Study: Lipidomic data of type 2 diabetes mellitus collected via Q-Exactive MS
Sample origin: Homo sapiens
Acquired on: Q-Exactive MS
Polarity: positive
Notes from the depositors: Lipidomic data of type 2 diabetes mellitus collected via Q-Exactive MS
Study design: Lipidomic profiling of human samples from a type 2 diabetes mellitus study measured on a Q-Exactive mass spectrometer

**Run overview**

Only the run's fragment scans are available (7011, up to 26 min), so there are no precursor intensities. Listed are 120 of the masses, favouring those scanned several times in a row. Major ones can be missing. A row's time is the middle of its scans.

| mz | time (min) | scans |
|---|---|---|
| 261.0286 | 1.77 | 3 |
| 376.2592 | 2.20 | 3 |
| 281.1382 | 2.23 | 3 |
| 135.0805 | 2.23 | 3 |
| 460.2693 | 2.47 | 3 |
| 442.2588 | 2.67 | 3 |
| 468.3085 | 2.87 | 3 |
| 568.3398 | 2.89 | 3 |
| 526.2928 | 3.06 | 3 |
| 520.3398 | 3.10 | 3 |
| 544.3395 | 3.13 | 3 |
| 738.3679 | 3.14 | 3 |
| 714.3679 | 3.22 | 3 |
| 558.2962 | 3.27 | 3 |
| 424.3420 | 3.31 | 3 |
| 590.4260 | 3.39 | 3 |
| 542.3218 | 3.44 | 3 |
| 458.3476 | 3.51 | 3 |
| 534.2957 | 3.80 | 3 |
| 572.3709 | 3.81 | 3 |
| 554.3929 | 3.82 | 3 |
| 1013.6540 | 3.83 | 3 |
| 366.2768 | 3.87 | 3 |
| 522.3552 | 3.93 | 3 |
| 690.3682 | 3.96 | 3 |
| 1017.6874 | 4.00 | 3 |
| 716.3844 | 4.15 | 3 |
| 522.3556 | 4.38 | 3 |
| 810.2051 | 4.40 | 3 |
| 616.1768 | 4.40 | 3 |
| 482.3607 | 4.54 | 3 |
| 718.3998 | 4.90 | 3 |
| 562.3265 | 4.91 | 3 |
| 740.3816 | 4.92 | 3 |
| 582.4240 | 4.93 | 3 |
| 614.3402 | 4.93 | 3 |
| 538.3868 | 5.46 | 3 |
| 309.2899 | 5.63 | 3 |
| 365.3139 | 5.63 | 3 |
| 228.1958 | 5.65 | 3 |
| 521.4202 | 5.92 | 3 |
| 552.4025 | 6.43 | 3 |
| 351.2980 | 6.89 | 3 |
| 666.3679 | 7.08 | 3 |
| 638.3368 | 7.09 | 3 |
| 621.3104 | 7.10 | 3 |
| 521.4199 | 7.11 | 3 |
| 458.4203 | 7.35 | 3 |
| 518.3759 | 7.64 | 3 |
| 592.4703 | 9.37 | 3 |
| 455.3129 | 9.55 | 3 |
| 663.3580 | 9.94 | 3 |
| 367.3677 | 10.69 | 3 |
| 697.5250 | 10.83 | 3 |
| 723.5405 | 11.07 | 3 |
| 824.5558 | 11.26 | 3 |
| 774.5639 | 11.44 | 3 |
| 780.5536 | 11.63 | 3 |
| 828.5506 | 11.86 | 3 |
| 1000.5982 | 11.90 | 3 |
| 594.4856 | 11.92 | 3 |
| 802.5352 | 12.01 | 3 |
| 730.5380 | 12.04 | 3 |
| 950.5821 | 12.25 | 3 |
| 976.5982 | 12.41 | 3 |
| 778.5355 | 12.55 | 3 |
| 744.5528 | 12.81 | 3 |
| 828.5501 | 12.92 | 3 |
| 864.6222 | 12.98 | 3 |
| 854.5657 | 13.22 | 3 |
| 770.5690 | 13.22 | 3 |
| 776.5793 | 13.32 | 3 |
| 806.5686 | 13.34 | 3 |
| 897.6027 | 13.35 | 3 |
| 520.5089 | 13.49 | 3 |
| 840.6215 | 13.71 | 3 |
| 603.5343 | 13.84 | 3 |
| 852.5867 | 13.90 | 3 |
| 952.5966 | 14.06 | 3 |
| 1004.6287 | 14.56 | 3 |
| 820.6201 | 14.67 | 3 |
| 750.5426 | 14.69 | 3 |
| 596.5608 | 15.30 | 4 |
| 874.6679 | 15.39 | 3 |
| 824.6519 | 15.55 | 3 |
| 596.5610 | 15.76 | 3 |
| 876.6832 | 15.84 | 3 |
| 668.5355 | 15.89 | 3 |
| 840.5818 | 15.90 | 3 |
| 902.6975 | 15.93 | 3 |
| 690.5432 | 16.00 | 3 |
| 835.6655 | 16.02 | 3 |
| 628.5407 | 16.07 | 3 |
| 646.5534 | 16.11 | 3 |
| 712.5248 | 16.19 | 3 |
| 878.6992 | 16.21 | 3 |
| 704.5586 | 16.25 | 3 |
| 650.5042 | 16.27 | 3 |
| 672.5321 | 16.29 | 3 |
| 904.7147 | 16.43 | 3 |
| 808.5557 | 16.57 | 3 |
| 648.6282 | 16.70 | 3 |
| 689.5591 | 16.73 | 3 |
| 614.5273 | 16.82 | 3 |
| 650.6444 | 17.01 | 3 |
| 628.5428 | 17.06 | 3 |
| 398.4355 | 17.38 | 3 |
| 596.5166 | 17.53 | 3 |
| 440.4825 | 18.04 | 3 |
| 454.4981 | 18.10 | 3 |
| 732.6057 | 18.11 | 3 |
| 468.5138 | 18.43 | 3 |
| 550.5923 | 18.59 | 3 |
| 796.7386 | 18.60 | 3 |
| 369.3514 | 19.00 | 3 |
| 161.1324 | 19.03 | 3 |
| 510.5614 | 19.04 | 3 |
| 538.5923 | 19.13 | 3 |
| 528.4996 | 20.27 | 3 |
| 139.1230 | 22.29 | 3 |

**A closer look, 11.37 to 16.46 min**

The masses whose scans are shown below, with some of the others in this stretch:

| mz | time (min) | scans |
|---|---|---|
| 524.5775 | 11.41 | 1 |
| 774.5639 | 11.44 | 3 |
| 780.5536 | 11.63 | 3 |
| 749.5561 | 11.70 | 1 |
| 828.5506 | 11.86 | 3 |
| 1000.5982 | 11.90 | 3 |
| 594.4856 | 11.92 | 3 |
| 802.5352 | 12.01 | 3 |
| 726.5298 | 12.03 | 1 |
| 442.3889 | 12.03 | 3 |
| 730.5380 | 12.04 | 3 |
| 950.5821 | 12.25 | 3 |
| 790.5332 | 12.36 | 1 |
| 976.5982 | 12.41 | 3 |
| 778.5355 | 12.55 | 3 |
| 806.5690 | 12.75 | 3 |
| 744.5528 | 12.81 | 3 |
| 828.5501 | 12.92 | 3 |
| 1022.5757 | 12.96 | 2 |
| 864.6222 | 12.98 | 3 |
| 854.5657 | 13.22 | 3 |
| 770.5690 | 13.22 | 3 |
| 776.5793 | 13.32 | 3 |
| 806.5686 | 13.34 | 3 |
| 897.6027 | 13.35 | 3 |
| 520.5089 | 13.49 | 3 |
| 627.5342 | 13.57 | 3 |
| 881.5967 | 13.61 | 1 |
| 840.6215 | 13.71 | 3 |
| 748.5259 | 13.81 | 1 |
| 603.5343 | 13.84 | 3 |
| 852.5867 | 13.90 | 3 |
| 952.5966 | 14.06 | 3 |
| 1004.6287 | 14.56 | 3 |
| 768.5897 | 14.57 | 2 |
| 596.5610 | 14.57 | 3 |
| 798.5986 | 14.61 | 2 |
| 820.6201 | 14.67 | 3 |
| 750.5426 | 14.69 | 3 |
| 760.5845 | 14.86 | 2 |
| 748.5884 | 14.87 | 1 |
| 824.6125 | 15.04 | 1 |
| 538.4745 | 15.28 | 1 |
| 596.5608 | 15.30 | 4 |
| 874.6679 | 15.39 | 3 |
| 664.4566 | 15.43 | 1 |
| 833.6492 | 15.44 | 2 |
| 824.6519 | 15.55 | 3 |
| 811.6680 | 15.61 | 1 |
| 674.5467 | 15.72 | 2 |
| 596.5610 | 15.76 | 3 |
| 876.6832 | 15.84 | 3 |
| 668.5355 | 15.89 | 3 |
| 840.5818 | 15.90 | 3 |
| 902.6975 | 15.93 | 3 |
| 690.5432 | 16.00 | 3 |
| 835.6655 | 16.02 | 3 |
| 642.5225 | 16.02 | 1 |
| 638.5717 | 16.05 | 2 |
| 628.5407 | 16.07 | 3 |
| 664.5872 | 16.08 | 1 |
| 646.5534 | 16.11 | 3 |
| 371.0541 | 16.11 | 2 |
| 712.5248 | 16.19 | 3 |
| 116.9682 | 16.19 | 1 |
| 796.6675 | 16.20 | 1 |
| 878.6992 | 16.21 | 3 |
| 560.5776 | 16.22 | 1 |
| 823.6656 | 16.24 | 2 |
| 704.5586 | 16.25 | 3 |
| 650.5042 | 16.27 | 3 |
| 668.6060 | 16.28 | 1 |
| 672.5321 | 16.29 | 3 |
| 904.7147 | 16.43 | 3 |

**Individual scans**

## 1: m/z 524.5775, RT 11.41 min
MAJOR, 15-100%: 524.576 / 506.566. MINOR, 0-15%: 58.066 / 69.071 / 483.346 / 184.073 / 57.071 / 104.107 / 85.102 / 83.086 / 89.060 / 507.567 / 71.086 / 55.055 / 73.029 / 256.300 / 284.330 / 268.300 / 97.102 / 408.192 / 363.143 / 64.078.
C35H74NO+; most likely C35H73NO as [M+H]+. No structure assigned. (p = 0.91).
Possible structures for C35H73NO [M+H]+ (probability):
  18-(heptadecylamino)octadecan-7-ol, CCCCCCCCCCCCCCCCCNCCCCCCCCCCCC(O)CCCCCC 0.08
  CCCCCCCCCCCCCCCCCNCC(O)CCCCCCCCCCCCCCCC (in silico) 0.07
  other 0.85
Assigned peaks:
  55.055 C4H7+
  57.071 C4H9+
  58.066 C3H8N+
  69.071 C5H9+
  71.086 C5H11+
  83.086 C6H11+
  85.102 C6H13+
  97.102 C7H13+
  104.107 C5H14NO+
  268.300 C18H38N+
  506.566 C35H72N+
  524.576 precursor

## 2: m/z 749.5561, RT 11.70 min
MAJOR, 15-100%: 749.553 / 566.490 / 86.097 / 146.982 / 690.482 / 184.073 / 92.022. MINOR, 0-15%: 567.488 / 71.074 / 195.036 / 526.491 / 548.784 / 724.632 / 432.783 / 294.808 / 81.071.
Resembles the [M+Na]+ spectrum of SM 36:2;O2 (m/z 751.5724); the precursor differs by -H2. That gives C41H79N2O6P ([M+Na]+). Suggests two fewer hydrogens (one more ring or double bond). The scaffold is a hypothesis.
Assigned peaks:
  81.071 C6H9+
  86.097 C5H12N+
  146.982 C2H5NaO4P+
  749.553 precursor

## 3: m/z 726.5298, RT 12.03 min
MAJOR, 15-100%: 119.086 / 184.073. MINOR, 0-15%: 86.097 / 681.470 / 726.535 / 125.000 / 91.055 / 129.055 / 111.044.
Fragments with one fitting formula: 119.086 C9H11+, 86.097 C5H12N+.

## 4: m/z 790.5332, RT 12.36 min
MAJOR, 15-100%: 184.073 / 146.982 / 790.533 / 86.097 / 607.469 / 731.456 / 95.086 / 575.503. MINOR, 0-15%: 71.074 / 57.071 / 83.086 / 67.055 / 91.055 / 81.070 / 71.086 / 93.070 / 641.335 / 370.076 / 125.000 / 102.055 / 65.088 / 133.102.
Fragments with one fitting formula: 95.086 C7H11+, 93.070 C7H9+, 91.055 C7H7+, 86.097 C5H12N+, 83.086 C6H11+, 81.070 C6H9+, 67.055 C5H7+.

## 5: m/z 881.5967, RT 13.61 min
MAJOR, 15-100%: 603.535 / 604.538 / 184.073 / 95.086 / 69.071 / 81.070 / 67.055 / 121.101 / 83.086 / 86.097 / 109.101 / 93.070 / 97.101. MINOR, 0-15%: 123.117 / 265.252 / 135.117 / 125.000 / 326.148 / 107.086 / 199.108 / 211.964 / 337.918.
Best ion formula, uncertain: C45H87NO13P+. The selected precursor is its M+1 isotope peak. (p = 0.90)

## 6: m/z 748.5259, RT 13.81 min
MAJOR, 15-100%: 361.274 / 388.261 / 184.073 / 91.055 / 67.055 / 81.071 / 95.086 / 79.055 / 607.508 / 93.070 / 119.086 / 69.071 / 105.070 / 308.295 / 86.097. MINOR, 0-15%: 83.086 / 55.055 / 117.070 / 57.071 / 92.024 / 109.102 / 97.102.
The ion is C43H75NO7P+. (p = 0.99). Class: Glycerophospholipids.
Assigned peaks:
  55.055 C4H7+
  57.071 C4H9+
  67.055 C5H7+
  69.071 C5H9+
  79.055 C6H7+
  81.071 C6H9+
  83.086 C6H11+
  86.097 C5H12N+
  91.055 C7H7+
  93.070 C7H9+
  95.086 C7H11+
  97.102 C7H13+
  105.070 C8H9+
  109.102 C8H13+
  117.070 C9H9+
  119.086 C9H11+
  184.073 C5H15NO4P+
  361.274 C23H37O3+
  388.261 C20H39NO4P+

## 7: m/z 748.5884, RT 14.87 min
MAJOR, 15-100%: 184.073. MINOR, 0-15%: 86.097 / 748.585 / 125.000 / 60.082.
C41H83NO8P+; most likely C41H82NO8P as [M+H]+. No structure assigned. (p = 0.99). Class: Glycerophospholipids.
Assigned peaks:
  86.097 C5H12N+
  125.000 C2H6O4P+
  184.073 C5H15NO4P+
  748.585 precursor

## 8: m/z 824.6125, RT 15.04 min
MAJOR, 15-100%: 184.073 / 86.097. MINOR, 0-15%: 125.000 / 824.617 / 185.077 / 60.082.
C47H87NO8P+; most likely C47H86NO8P as [M+H]+. No structure assigned. (p = 0.99).
Assigned peaks:
  86.097 C5H12N+
  125.000 C2H6O4P+
  184.073 C5H15NO4P+
  824.617 precursor

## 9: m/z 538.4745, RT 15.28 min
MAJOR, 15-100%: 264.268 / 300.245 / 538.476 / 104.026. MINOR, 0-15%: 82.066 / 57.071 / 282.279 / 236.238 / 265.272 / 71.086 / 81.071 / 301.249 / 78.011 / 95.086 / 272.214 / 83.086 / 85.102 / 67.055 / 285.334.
Fragments with one fitting formula: 95.086 C7H11+, 83.086 C6H11+, 82.066 C5H8N+, 81.071 C6H9+, 71.086 C5H11+.

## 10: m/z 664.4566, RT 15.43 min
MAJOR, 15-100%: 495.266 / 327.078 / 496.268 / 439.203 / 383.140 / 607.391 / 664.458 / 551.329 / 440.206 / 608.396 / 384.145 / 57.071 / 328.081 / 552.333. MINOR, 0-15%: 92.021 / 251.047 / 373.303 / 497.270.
The ion is C42H64O4P+. The selected precursor is its M+1 isotope peak.

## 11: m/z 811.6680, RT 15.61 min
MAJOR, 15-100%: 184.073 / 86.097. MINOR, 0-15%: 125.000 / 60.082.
Lipid: SM 42:3;O2 (C47H91N2O6P, [M+H]+).
Assigned peaks:
  86.097 C5H12N+
  125.000 C2H6O4P+
  184.073 C5H15NO4P+

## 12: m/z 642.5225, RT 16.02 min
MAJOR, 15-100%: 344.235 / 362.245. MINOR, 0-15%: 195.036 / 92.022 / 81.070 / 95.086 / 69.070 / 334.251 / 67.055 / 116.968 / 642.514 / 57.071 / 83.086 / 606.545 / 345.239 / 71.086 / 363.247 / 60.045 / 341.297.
Tentative formulas, best first: C37H73NO5P+, score 0.19. Fragments with one fitting formula: 95.086 C7H11+, 83.086 C6H11+, 81.070 C6H9+, 71.086 C5H11+, 69.070 C5H9+, 67.055 C5H7+.

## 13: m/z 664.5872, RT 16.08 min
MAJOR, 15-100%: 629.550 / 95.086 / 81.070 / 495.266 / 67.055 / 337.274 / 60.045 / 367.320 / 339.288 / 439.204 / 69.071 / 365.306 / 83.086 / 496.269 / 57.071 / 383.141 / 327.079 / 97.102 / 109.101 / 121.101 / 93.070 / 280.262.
The ion is C41H78NO5+. (p = 0.98).
Assigned peaks:
  57.071 C4H9+
  67.055 C5H7+
  69.071 C5H9+
  81.070 C6H9+
  83.086 C6H11+
  93.070 C7H9+
  95.086 C7H11+
  97.102 C7H13+
  109.101 C8H13+
  121.101 C9H13+
  337.274 C21H37O3+
  365.306 C23H41O3+
  629.550 C41H73O4+

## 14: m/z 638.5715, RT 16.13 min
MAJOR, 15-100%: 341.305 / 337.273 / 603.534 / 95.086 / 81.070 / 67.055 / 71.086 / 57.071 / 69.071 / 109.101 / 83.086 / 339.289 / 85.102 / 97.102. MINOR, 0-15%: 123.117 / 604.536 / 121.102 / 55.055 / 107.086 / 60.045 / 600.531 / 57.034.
Fragments are those of a diacylglycerol. Mass fits DG 18:0_18:2, C39H72O5, as [M+NH4]+.
Assigned peaks:
  55.055 C4H7+
  57.034 C3H5O+
  57.071 C4H9+
  60.045 C2H6NO+
  67.055 C5H7+
  69.071 C5H9+
  71.086 C5H11+
  81.070 C6H9+
  83.086 C6H11+
  85.102 C6H13+
  95.086 C7H11+
  97.102 C7H13+
  107.086 C8H11+
  109.101 C8H13+
  121.102 C9H13+
  123.117 C9H15+

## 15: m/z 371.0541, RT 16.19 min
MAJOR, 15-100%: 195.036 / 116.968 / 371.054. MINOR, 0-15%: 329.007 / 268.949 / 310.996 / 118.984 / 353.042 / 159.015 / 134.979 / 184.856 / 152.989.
Reads as metal adduct ion. (p = 0.78)

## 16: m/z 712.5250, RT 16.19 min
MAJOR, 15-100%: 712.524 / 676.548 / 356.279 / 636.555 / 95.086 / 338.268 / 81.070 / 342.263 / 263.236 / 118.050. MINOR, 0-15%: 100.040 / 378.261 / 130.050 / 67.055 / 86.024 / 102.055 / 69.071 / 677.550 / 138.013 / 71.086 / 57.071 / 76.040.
Fragments with one fitting formula: 130.050 C5H8NO3+, 118.050 C4H8NO3+, 102.055 C4H8NO2+, 100.040 C4H6NO2+, 95.086 C7H11+, 86.024 C3H4NO2+, 81.070 C6H9+, 76.040 C2H6NO2+, 71.086 C5H11+, 69.071 C5H9+, 67.055 C5H7+.

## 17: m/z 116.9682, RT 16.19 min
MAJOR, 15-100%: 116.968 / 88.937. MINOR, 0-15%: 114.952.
Reads as inorganic or metal-containing ion. (p = 0.80)

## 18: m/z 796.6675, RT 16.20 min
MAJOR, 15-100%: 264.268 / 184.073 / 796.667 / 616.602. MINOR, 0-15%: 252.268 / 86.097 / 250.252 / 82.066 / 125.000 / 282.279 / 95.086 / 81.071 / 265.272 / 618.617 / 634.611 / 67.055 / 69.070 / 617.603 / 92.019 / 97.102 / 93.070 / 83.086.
Lipid: HexCer 18:1;O2/23:1 (C47H89NO8, [M+H]+). Double-bond positions are not determined.
Assigned peaks:
  67.055 C5H7+
  81.071 C6H9+
  82.066 C5H8N+
  95.086 C7H11+
  796.667 precursor

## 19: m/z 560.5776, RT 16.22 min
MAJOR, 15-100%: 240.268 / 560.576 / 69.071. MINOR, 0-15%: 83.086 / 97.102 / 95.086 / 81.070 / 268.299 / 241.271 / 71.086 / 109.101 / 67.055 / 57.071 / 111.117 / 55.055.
Fragments with one fitting formula: 109.101 C8H13+, 97.102 C7H13+, 95.086 C7H11+, 83.086 C6H11+, 81.070 C6H9+, 71.086 C5H11+, 69.071 C5H9+.

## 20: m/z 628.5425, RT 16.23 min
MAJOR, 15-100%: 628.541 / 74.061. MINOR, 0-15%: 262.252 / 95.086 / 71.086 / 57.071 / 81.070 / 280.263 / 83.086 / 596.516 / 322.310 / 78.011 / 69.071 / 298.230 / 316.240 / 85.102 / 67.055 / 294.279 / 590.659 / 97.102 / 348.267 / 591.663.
Fragments with one fitting formula: 97.102 C7H13+, 95.086 C7H11+, 85.102 C6H13+, 83.086 C6H11+, 81.070 C6H9+, 74.061 C3H8NO+, 71.086 C5H11+, 69.071 C5H9+, 67.055 C5H7+.

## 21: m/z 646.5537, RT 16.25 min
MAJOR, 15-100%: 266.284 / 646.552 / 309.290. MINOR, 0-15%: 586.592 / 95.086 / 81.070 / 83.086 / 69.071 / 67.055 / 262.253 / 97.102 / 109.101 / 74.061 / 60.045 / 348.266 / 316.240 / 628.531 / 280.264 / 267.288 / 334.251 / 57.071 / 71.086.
Best ion formula, uncertain: C39H77KNO3+. This ion alone may not settle the call.

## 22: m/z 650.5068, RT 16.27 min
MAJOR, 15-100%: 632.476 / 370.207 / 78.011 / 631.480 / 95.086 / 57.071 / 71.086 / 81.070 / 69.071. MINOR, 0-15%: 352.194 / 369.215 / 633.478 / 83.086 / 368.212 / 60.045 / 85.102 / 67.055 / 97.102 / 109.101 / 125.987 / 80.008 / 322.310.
Fragments with one fitting formula: 109.101 C8H13+, 97.102 C7H13+, 95.086 C7H11+, 85.102 C6H13+, 83.086 C6H11+, 81.070 C6H9+, 71.086 C5H11+, 69.071 C5H9+.

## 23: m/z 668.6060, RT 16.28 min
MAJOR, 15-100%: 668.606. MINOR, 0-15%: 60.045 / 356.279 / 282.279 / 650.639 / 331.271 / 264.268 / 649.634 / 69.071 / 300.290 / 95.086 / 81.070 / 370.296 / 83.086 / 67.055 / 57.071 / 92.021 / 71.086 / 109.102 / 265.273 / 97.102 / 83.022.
Fragments with one fitting formula: 109.102 C8H13+, 97.102 C7H13+, 95.086 C7H11+, 83.086 C6H11+, 81.070 C6H9+, 71.086 C5H11+, 69.071 C5H9+, 67.055 C5H7+.

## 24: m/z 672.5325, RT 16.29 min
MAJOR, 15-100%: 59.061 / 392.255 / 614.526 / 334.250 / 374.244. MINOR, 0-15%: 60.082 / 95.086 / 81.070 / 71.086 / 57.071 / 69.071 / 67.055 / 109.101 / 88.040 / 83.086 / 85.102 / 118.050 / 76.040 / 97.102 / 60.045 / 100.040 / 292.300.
Fragments with one fitting formula: 118.050 C4H8NO3+, 109.101 C8H13+, 100.040 C4H6NO2+, 97.102 C7H13+, 95.086 C7H11+, 88.040 C3H6NO2+, 85.102 C6H13+, 83.086 C6H11+, 81.070 C6H9+, 76.040 C2H6NO2+, 71.086 C5H11+, 69.071 C5H9+.

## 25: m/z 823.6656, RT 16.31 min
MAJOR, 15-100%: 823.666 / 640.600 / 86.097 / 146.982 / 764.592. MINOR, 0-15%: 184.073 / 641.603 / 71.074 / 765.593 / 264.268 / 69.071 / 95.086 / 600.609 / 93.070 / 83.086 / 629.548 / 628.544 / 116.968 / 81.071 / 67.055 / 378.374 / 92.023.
The ion is C46H93N2NaO6P+. (p = 0.98).
Assigned peaks:
  67.055 C5H7+
  69.071 C5H9+
  81.071 C6H9+
  83.086 C6H11+
  86.097 C5H12N+
  93.070 C7H9+
  95.086 C7H11+
  146.982 C2H5NaO4P+
  264.268 C16H35NNa+
  600.609 C41H78NO+
  823.666 precursor

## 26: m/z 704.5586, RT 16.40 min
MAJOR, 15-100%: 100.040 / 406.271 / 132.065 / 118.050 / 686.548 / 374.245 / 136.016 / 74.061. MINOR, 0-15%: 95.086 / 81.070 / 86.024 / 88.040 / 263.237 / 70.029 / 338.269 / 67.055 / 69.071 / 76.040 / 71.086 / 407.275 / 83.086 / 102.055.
Tentative formulas, best first: C41H74N3O6+, score 0.18. Fragments with one fitting formula: 132.065 C5H10NO3+, 118.050 C4H8NO3+, 102.055 C4H8NO2+, 100.040 C4H6NO2+, 95.086 C7H11+, 88.040 C3H6NO2+, 86.024 C3H4NO2+, 83.086 C6H11+, 81.070 C6H9+, 76.040 C2H6NO2+, 74.061 C3H8NO+, 71.086 C5H11+, 70.029 C3H4NO+, 69.071 C5H9+, 67.055 C5H7+.

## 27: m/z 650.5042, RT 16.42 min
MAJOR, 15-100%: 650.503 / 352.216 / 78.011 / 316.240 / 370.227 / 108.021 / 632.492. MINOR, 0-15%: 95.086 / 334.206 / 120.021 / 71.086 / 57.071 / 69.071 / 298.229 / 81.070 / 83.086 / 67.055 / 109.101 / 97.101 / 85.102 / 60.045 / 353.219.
Fragments with one fitting formula: 109.101 C8H13+, 97.101 C7H13+, 95.086 C7H11+, 85.102 C6H13+, 83.086 C6H11+, 81.070 C6H9+, 71.086 C5H11+, 69.071 C5H9+, 67.055 C5H7+.

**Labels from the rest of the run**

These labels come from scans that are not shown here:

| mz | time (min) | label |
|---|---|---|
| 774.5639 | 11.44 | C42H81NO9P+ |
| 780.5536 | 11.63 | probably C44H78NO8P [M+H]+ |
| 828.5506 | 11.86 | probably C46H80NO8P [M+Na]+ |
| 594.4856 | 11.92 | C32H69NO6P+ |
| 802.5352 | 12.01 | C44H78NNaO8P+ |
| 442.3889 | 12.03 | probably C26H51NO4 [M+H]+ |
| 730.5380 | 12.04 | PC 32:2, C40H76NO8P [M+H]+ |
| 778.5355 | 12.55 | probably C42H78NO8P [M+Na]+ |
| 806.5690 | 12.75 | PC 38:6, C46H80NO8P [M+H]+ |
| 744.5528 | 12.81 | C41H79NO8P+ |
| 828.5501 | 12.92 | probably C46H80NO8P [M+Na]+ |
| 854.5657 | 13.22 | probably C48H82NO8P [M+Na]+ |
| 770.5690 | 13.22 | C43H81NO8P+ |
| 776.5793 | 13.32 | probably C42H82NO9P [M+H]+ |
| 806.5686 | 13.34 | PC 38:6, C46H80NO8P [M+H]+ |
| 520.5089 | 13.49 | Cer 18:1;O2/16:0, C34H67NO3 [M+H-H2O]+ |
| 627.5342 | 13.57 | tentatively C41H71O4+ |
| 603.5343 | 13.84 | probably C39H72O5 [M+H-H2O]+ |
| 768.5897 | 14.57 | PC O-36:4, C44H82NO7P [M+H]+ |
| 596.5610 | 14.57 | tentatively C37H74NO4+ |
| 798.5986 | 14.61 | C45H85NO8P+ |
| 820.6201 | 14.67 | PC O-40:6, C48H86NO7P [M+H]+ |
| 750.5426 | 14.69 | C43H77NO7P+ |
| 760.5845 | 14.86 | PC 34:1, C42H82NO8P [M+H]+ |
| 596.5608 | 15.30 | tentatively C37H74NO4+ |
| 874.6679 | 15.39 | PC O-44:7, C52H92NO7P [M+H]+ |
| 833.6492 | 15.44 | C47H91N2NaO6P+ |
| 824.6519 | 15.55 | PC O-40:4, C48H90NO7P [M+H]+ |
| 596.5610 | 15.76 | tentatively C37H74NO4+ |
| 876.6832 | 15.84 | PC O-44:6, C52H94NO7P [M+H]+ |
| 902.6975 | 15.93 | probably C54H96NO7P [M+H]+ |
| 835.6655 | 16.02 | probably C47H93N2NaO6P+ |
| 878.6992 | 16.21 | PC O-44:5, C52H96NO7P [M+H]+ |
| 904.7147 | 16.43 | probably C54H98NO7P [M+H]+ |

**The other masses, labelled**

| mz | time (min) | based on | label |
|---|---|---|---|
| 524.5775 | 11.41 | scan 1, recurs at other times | probably C35H73NO [M+H]+ (perhaps background, or a peak's tail) |
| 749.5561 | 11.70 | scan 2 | probably C41H79N2O6P [M+Na]+ |
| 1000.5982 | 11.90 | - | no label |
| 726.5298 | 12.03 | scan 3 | no label |
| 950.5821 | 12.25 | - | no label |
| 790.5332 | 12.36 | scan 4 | no label |
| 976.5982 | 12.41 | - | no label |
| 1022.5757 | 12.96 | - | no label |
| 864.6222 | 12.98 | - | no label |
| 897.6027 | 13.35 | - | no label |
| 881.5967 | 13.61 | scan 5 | perhaps an isotope peak of C45H87NO13P+ |
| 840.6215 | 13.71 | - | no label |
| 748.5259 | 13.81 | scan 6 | C43H75NO7P+ |
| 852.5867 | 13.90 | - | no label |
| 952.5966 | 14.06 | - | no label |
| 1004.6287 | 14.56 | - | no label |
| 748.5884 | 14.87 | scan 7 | probably C41H82NO8P [M+H]+ |
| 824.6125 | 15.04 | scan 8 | probably C47H86NO8P [M+H]+ |
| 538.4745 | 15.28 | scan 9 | no label |
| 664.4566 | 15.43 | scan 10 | perhaps an isotope peak of C42H64O4P+ |
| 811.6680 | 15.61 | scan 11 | SM 42:3;O2, C47H91N2O6P [M+H]+ |
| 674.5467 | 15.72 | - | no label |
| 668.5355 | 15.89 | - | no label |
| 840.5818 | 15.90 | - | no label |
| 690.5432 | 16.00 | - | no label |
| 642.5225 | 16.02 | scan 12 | no label |
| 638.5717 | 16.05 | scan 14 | DG 18:0_18:2, C39H72O5 [M+NH4]+ |
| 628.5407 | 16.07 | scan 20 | no label |
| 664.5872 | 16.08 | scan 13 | C41H78NO5+ |
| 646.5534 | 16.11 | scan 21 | tentatively C39H77KNO3+ |
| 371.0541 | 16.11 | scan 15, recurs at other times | probably a metal adduct ion (perhaps background, or a peak's tail) |
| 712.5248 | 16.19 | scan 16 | no label |
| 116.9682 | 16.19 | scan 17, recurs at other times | probably an inorganic or metal-containing ion (perhaps background, or a peak's tail) |
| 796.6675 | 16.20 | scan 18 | HexCer 18:1;O2/23:1, C47H89NO8 [M+H]+ |
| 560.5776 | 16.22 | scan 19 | no label |
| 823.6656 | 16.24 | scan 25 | C46H93N2NaO6P+ |
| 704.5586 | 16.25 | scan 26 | no label |
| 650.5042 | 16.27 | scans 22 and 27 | no label |
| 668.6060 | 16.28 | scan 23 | no label |
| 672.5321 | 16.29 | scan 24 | no label |